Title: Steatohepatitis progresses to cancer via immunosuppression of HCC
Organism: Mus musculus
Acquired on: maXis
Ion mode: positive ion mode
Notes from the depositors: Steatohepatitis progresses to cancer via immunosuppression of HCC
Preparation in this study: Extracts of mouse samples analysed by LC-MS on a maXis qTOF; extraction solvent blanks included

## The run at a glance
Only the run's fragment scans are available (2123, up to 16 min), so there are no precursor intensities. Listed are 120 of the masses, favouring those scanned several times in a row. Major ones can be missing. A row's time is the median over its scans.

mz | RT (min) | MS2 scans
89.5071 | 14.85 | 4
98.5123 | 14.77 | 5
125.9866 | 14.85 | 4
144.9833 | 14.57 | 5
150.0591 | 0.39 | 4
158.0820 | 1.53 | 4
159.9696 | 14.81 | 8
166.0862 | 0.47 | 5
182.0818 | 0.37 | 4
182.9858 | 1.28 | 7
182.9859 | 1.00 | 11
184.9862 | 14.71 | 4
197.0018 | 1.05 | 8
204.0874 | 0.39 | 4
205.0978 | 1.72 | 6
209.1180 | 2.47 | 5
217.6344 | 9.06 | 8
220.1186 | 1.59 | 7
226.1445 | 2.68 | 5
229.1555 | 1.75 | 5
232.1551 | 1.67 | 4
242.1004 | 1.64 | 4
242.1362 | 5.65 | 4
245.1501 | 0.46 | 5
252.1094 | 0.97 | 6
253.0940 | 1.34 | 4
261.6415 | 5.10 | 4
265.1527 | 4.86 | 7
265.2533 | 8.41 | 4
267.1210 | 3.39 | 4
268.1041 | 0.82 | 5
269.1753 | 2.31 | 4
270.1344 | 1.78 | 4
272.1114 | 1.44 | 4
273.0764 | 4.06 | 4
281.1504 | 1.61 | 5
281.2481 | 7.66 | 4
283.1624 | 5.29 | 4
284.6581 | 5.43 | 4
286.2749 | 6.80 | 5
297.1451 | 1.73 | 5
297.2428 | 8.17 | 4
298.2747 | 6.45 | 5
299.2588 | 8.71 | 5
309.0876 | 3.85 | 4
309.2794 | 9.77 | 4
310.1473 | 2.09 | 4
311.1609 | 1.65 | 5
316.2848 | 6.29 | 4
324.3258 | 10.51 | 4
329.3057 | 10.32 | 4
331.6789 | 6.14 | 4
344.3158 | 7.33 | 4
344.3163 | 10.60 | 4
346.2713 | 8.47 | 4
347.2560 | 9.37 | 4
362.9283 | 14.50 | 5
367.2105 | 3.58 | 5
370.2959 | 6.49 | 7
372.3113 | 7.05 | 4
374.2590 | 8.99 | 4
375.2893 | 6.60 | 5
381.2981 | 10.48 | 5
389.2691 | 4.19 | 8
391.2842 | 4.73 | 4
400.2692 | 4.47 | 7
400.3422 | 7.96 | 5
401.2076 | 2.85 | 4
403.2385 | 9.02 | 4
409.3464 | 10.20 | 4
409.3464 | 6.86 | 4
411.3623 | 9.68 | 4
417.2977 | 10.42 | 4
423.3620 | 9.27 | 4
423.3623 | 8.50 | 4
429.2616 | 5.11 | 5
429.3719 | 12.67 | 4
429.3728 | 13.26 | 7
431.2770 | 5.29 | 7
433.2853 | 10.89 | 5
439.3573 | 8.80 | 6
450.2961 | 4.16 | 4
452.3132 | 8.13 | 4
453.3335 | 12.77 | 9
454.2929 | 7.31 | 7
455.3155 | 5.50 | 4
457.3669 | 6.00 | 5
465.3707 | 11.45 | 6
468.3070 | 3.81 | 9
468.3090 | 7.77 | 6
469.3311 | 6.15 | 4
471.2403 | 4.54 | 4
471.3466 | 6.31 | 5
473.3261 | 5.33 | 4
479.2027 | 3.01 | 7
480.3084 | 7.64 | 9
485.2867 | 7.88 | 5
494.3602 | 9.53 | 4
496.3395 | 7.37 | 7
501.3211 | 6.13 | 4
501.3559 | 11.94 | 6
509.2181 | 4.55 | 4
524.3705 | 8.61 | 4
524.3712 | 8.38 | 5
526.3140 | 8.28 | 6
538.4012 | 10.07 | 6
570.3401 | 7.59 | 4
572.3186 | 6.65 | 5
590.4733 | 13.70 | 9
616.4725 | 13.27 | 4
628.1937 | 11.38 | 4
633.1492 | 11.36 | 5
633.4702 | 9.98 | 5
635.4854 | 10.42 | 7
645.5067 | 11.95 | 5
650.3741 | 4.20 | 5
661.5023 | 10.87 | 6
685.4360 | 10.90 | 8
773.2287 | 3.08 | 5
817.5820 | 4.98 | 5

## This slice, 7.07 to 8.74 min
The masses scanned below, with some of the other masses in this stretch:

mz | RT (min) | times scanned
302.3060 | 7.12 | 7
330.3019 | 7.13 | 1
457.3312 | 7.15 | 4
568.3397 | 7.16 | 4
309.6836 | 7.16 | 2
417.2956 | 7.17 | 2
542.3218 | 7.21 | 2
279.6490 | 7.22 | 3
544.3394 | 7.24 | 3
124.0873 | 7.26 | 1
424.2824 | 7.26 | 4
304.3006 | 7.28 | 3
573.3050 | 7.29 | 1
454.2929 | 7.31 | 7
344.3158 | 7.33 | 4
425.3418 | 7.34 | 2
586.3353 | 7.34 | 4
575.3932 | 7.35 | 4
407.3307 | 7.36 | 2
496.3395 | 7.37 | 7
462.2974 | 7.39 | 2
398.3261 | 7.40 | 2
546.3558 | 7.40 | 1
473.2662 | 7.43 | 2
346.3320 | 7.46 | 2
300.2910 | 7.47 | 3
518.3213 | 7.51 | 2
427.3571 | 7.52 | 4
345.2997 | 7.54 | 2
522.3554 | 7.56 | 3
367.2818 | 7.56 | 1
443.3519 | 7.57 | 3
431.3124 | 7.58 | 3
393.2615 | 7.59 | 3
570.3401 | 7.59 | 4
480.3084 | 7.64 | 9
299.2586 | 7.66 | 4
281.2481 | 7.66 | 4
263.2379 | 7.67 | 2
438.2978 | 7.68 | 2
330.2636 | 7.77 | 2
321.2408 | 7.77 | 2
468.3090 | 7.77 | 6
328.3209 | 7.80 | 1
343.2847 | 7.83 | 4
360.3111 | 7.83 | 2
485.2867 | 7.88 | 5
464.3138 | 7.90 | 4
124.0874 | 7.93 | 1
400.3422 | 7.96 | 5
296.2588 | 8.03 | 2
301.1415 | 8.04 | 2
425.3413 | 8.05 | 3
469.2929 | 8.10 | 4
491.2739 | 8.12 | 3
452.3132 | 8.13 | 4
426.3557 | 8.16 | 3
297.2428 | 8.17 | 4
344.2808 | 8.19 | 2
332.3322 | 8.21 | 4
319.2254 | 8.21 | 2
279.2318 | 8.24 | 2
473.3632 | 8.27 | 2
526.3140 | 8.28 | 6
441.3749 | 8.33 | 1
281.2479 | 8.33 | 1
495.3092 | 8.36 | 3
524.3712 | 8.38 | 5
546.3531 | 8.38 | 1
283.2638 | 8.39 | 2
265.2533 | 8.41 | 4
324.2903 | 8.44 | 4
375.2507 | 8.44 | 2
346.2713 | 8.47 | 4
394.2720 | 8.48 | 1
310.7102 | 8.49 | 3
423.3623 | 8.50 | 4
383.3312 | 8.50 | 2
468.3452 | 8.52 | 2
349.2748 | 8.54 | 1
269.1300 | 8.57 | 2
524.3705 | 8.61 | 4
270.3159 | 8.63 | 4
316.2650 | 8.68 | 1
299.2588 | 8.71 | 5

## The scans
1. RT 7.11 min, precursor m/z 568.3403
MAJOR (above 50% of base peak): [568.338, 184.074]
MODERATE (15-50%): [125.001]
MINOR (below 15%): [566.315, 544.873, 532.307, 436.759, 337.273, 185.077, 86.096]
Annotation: Ion formula C30H51NO7P+; adduct and structure open. (p = 0.99).
Peaks:
- 125.001 C2H6O4P+
- 184.074 C5H15NO4P+
- 568.338 precursor

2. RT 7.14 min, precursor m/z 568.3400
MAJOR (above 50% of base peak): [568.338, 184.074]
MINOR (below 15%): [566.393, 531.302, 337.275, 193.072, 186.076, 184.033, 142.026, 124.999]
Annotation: Level 3: LPC 22:6 | C30H50NO7P | [M+H]+.
Peaks:
- 124.999 C2H6O4P+
- 184.074 C5H15NO4P+
- 568.338 precursor

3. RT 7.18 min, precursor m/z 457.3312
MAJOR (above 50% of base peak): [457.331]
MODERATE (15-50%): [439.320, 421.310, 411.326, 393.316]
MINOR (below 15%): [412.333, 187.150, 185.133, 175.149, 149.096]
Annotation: Ion formula C29H45O4+; adduct and structure open. (p = 1.00).
Peaks:
- 149.096 C10H13O+
- 175.149 C13H19+
- 185.133 C14H17+
- 187.150 C14H19+
- 393.316 C28H41O+
- 411.326 C28H43O2+
- 412.333 C28H44O2+•
- 421.310 C29H41O2+
- 439.320 C29H43O3+
- 457.331 precursor

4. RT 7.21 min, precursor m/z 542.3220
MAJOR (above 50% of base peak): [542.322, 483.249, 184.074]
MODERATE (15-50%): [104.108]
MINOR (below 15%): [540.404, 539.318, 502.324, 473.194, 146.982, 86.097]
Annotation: Ion formula C26H50NNaO7P+; adduct and structure open. (p = 0.97). Likely class: Glycerophospholipids.
Peaks:
- 86.097 C5H12N+
- 104.108 C5H14NO+
- 146.982 C2H5NaO4P+
- 483.249 C23H41NaO7P+
- 542.322 precursor

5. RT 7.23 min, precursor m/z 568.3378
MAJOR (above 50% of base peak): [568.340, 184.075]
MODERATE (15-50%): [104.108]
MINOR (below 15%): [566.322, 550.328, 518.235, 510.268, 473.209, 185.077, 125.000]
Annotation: Fragments are those of a lysophosphatidylcholine. Mass fits LPC 22:6, C30H50NO7P, as [M+H]+.
Peaks:
- 104.108 C5H14NO+
- 125.000 C2H6O4P+
- 550.328 C30H49NO6P+
- 568.340 precursor

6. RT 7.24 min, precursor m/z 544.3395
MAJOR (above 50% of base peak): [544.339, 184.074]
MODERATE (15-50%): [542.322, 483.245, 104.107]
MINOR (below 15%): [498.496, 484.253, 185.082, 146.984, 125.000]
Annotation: C28H51NO7P+; most likely C28H50NO7P as [M+H]+. No structure assigned. (p = 0.91).
Peaks:
- 104.107 C5H14NO+
- 125.000 C2H6O4P+
- 146.984 C4H4O4P+
- 184.074 C5H15NO4P+
- 185.082 C9H13O4+
- 544.339 precursor

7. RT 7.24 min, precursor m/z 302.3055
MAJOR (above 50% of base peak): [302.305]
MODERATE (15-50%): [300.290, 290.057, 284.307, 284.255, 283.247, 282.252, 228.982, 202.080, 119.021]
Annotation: Ion formula probably C18H40NO2+. Some main peaks are unassigned, so the spectrum may be mixed.

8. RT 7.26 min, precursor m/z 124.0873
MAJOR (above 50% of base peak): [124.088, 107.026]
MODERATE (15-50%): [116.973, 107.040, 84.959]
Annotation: Ion formula probably C6H10N3+.

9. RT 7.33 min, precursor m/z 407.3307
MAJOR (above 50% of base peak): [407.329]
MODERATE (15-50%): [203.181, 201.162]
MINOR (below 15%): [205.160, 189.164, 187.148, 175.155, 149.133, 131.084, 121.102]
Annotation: Ion formula probably C29H43O+.

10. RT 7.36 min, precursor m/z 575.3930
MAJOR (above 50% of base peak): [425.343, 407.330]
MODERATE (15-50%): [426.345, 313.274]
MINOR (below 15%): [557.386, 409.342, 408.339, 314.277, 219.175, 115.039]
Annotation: C34H55O7+; most likely C34H54O7 as [M+H]+. No structure assigned. (p = 0.82).
Peaks:
- 115.039 C5H7O3+
- 219.175 C15H23O+
- 313.274 C19H37O3+
- 407.330 C29H43O+
- 408.339 C29H44O+•
- 425.343 C29H45O2+
- 557.386 C34H53O6+

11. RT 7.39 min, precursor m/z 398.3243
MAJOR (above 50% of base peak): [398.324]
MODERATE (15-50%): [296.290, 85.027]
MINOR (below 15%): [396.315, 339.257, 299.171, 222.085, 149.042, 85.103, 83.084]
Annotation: Ion formula C23H44NO4+; adduct and structure open. This scan alone may not settle the call.

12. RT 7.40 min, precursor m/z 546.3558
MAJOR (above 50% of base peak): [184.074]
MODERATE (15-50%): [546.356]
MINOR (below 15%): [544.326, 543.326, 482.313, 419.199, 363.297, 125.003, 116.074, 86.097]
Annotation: C28H53NO7P+; most likely C28H52NO7P as [M+H]+. No structure assigned. (p = 0.81). Likely class: Glycerophospholipids. This scan alone may not settle the call.
Peaks:
- 184.074 C5H15NO4P+
- 546.356 precursor

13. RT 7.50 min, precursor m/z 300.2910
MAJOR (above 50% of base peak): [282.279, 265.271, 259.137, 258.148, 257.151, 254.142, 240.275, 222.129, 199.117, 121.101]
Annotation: No confident match or formula.

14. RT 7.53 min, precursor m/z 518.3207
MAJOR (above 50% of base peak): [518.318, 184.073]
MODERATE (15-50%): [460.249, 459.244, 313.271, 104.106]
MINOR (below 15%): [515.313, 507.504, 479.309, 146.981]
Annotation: Ion formula C24H50NNaO7P+; adduct and structure open. (p = 0.91). Likely class: Glycerophospholipids.
Peaks:
- 104.106 C5H14NO+
- 146.981 C2H5NaO4P+
- 479.309 C22H49NaO7P+
- 518.318 precursor

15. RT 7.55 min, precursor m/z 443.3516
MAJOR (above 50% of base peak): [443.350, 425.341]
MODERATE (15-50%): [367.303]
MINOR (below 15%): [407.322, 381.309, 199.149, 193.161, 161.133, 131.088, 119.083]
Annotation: Ion formula C29H47O3+; adduct and structure open. (p = 0.97).
Peaks:
- 161.133 C12H17+
- 199.149 C15H19+
- 367.303 C26H39O+
- 425.341 C29H45O2+
- 443.350 precursor

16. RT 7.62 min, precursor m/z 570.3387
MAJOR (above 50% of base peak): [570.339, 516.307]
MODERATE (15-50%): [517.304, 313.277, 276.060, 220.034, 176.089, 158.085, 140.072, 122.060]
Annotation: Neutral losses: 3 H2O to 516.307.

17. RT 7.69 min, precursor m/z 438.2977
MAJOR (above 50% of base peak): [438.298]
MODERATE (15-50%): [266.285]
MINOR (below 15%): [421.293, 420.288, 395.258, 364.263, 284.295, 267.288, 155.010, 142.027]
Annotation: Level 3: C21H44NO6P | [M+H]+ | LPE O-16:1 or isomer. Double-bond position and branching are not determined. Class: ether lysophosphatidylethanolamine.
Peaks:
- 142.027 C2H9NO4P+
- 155.010 C3H8O5P+
- 266.285 C18H36N+
- 284.295 C18H38NO+
- 420.288 C21H43NO5P+
- 438.298 precursor

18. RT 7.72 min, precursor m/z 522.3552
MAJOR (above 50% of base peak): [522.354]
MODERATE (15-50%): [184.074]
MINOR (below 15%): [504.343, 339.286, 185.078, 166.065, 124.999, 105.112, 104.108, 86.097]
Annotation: [M+H]+ of LPC 18:1, C26H52NO7P (rule-based lipid annotation).
Peaks:
- 104.108 C5H14NO+
- 124.999 C2H6O4P+
- 184.074 C5H15NO4P+
- 504.343 C26H51NO6P+
- 522.354 precursor

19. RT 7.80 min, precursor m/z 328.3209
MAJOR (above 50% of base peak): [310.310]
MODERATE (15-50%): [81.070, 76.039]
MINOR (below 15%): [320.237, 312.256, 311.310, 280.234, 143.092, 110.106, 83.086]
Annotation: Ion formula C20H42NO2+; adduct and structure open. (p = 0.99).
Peaks:
- 76.039 C2H6NO2+
- 81.070 C6H9+
- 83.086 C6H11+
- 310.310 C20H40NO+

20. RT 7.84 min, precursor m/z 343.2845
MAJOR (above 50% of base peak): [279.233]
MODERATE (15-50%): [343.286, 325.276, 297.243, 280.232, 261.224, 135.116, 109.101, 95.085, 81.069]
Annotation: Ion formula C20H39O4+; adduct and structure open. (p = 1.00). Likely class: Fatty Acyls.
Peaks:
- 81.069 C6H9+
- 95.085 C7H11+
- 109.101 C8H13+
- 135.116 C10H15+
- 261.224 C18H29O+
- 279.233 C18H31O2+
- 297.243 C18H33O3+
- 325.276 C20H37O3+
- 343.286 precursor

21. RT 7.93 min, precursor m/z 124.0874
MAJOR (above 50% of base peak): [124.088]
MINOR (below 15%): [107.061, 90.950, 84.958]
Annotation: C6H10N3+; most likely C6H9N3 as [M+H]+. No structure assigned.

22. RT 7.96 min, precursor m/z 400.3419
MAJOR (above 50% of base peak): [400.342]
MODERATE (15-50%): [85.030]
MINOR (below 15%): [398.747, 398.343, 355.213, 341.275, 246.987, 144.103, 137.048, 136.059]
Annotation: Ion formula C23H46NO4+; adduct and structure open. (p = 0.99). Likely class: Fatty Acyls.
Peaks:
- 85.030 C4H5O2+
- 144.103 C7H14NO2+
- 400.342 precursor

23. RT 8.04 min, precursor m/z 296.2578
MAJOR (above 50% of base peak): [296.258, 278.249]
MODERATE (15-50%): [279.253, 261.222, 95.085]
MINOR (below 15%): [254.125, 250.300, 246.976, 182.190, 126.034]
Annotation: Ion formula C18H34NO2+; adduct and structure open.

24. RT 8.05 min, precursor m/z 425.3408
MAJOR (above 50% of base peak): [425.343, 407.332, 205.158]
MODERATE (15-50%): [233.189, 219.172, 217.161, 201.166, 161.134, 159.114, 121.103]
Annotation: C29H45O2+; most likely C29H44O2 as [M+H]+. No structure assigned.

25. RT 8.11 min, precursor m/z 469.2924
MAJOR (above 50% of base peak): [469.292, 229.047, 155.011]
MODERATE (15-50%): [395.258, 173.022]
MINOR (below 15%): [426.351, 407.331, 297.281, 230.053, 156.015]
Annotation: Lipid LPG O-16:1 (C22H45O8P, [M+H]+); chains and positions are not fixed. (p = 0.90).
Peaks:
- 155.011 C3H8O5P+
- 173.022 C3H10O6P+
- 229.047 C6H14O7P+
- 297.281 C19H37O2+
- 395.258 C19H40O6P+
- 469.292 precursor

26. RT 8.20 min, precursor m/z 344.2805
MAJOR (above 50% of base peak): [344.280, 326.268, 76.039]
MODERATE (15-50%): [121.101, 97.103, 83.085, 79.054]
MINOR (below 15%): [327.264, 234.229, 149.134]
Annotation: Ion formula C19H38NO4+; adduct and structure open. (p = 0.99). Likely class: Carboxylic acids and derivatives.
Peaks:
- 76.039 C2H6NO2+
- 79.054 C6H7+
- 83.085 C6H11+
- 121.101 C9H13+
- 326.268 C19H36NO3+
- 344.280 precursor

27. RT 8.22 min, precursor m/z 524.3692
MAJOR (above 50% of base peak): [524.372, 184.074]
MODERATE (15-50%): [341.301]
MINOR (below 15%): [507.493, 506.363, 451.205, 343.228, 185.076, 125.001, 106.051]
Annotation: Ion formula C26H55NO7P+; adduct and structure open. (p = 0.99). Likely class: Glycerophospholipids.
Peaks:
- 125.001 C2H6O4P+
- 184.074 C5H15NO4P+
- 506.363 C26H53NO6P+
- 524.372 precursor

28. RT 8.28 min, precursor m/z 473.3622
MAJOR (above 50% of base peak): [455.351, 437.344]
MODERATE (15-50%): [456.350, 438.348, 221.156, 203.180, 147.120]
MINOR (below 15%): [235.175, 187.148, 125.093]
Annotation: Ion formula C30H49O4+; adduct and structure open. (p = 1.00).
Peaks:
- 187.148 C14H19+
- 203.180 C15H23+
- 437.344 C30H45O2+
- 455.351 C30H47O3+
Possible structures for C30H48O4 [M+H]+ (probability):
- Echinocystic acid, CC1(C)CCC2(C(=O)O)C(O)CC3(C)C(=CCC4C5(C)CCC(O)C(C)(C)C5CCC43C)C2C1 (0.07)
- Triptotriterpenic acid A, CC1(C(=O)O)CC(O)C2(C)CCC3(C)C(=CCC4C5(C)CCC(O)C(C)(C)C5CCC43C)C2C1 (0.05)
- something else (0.88)

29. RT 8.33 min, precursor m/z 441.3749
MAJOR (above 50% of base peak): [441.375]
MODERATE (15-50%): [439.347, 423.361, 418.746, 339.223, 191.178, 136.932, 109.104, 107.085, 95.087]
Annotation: Ion formula probably C30H49O2+. Some main peaks are unassigned, so the spectrum may be mixed.

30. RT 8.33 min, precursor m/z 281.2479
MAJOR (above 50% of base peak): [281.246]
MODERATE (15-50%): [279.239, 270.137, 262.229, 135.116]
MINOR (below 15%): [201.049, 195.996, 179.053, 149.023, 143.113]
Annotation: Ion formula probably C18H33O2+. This scan alone may not settle the call.

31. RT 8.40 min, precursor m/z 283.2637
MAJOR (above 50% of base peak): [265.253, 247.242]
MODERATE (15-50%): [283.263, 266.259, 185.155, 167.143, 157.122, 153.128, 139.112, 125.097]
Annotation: Ion formula C18H35O2+; adduct and structure open. (p = 1.00).
Peaks:
- 125.097 C8H13O+
- 139.112 C9H15O+
- 153.128 C10H17O+
- 157.122 C9H17O2+
- 167.143 C11H19O+
- 185.155 C11H21O2+
- 247.242 C18H31+
- 265.253 C18H33O+
- 283.263 precursor

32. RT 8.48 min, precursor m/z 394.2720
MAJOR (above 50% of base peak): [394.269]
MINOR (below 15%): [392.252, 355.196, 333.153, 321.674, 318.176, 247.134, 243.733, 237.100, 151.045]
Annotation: Ion formula probably C24H37NNaO2+. This ion alone may not settle the call.

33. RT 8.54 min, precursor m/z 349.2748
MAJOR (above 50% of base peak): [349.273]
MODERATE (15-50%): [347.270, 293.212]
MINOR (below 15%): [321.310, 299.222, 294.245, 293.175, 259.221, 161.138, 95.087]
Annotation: Ion formula C22H37O3+; adduct and structure open. This scan alone may not settle the call. Some main peaks are unassigned, so the spectrum may be mixed.

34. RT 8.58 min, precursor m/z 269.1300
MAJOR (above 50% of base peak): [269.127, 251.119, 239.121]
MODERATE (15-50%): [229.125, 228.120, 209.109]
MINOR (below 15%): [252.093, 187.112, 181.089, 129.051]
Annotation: Neutral losses: H2O to 251.119, CH2O to 239.121, C2H4O2 to 209.109.

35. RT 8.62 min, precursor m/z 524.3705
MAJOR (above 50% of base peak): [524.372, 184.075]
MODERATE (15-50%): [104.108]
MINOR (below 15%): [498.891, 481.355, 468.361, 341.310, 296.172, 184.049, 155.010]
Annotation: Lipid: LPC 18:0 (C26H54NO7P, [M+H]+).
Peaks:
- 104.108 C5H14NO+
- 155.010 C3H8O5P+
- 341.310 C24H39N+•
- 524.372 precursor

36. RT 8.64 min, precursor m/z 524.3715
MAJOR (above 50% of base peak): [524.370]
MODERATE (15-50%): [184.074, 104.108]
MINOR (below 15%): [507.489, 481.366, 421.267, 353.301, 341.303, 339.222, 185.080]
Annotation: Fragments are those of a lysophosphatidylcholine. Mass fits LPC 18:0, C26H54NO7P, as [M+H]+. Branching and the place of the chain on the backbone are not determined.
Peaks:
- 104.108 C5H14NO+
- 184.074 C5H15NO4P+
- 481.366 C25H54O6P+
- 524.370 precursor

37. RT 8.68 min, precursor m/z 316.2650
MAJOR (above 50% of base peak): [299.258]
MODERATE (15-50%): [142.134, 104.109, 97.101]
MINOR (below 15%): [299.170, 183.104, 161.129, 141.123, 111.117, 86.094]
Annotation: Ion formula probably C21H34NO+. This scan alone may not settle the call.

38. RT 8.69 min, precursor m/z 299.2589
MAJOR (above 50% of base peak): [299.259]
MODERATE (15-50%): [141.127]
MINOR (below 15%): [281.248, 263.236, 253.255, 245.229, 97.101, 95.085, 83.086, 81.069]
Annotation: Ion formula C18H35O3+; adduct and structure open. (p = 1.00).
Peaks:
- 81.069 C6H9+
- 83.086 C6H11+
- 95.085 C7H11+
- 97.101 C7H13+
- 141.127 C9H17O+
- 253.255 C17H33O+
- 263.236 C18H31O+
- 281.248 C18H33O2+
- 299.259 precursor

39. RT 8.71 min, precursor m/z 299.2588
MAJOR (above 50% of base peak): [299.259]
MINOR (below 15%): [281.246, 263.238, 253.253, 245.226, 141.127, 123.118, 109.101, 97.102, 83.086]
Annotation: Ion formula C18H35O3+; adduct and structure open. (p = 1.00).
Peaks:
- 83.086 C6H11+
- 97.102 C7H13+
- 109.101 C8H13+
- 123.118 C9H15+
- 141.127 C9H17O+
- 245.226 C18H29+
- 253.253 C17H33O+
- 263.238 C18H31O+
- 281.246 C18H33O2+
- 299.259 precursor

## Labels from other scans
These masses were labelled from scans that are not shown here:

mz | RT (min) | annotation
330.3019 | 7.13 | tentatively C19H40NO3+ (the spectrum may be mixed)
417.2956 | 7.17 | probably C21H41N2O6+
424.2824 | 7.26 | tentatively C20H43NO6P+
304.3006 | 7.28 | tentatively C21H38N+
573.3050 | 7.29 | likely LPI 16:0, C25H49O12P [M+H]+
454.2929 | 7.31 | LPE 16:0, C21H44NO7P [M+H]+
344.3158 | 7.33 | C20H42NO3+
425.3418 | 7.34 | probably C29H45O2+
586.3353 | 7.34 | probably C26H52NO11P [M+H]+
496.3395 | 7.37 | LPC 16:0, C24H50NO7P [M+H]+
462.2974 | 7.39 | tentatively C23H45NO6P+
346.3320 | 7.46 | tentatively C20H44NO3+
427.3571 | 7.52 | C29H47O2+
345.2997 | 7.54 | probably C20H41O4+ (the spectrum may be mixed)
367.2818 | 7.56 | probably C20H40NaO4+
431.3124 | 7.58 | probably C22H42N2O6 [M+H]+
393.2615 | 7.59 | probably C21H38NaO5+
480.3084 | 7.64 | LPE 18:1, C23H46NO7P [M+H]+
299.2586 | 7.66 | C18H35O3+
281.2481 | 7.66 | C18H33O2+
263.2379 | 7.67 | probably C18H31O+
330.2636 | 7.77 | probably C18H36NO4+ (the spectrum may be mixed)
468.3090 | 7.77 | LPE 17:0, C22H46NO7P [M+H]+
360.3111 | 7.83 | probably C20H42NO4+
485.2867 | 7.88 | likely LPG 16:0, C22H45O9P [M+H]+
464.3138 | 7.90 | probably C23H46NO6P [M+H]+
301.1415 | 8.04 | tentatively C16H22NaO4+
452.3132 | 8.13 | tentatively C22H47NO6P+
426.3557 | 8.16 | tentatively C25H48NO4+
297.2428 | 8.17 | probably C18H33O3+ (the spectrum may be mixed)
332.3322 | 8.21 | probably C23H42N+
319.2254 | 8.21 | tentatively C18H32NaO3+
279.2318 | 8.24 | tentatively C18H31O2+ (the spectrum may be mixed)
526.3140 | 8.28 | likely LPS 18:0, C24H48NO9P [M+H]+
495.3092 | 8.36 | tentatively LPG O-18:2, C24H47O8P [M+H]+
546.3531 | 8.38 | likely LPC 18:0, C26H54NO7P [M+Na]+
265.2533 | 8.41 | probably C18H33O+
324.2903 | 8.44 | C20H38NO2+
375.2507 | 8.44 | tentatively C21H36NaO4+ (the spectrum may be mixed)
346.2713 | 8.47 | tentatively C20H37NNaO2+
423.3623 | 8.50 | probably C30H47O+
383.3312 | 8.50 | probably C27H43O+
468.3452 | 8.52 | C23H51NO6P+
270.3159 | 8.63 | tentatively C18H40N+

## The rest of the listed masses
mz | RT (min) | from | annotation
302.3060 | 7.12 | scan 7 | tentatively C18H40NO2+ (the spectrum may be mixed)
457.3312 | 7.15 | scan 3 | C29H45O4+
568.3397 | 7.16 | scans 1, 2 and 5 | LPC 22:6, C30H50NO7P [M+H]+
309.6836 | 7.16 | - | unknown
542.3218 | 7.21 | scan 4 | C26H50NNaO7P+
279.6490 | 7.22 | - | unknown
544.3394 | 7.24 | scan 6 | probably C28H50NO7P [M+H]+
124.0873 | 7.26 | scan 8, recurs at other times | tentatively C6H10N3+ (perhaps background, or a peak's tail)
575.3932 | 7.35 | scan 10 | probably C34H54O7 [M+H]+
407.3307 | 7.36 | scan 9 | tentatively C29H43O+
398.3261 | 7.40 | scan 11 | probably C23H44NO4+
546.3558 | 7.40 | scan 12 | probably C28H52NO7P [M+H]+
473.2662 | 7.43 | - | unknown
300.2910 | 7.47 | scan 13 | unknown
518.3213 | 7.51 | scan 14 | C24H50NNaO7P+
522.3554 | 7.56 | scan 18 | LPC 18:1, C26H52NO7P [M+H]+
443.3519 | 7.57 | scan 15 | C29H47O3+
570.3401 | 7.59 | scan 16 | unknown
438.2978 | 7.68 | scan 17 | tentatively LPE O-16:1 or an isomer, C21H44NO6P [M+H]+
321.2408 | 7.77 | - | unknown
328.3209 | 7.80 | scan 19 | C20H42NO2+
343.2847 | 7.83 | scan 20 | C20H39O4+
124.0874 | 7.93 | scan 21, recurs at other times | probably C6H9N3 [M+H]+ (perhaps background, or a peak's tail)
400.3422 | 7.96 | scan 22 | C23H46NO4+
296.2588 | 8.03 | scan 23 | probably C18H34NO2+
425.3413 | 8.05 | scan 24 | probably C29H44O2 [M+H]+
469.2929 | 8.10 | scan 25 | LPG O-16:1, C22H45O8P [M+H]+
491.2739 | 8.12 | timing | probably [M+Na]+ of the molecule that gives 469.2929 (LPG O-16:1)
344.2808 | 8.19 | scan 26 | C19H38NO4+
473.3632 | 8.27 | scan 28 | C30H49O4+
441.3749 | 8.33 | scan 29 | tentatively C30H49O2+ (the spectrum may be mixed)
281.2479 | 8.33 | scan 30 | tentatively C18H33O2+
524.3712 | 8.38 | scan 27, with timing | probably [M+H]+ of the molecule that gives 546.3531 (likely LPC 18:0)
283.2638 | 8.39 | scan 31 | C18H35O2+
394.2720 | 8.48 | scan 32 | tentatively C24H37NNaO2+
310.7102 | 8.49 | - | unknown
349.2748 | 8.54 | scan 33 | probably C22H37O3+ (the spectrum may be mixed)
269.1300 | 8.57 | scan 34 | unknown
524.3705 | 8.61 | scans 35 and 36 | LPC 18:0, C26H54NO7P [M+H]+
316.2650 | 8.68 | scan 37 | tentatively C21H34NO+
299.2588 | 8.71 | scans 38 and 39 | C18H35O3+

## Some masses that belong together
- At 8.10 min, 2 masses probably come from one molecule, LPG O-16:1 (C22H45O8P): 469.2929 [M+H]+ and 491.2739 [M+Na]+.
- At 8.38 min, 2 masses probably come from one molecule, likely LPC 18:0 (C26H54NO7P): 546.3531 [M+Na]+ and 524.3712 [M+H]+.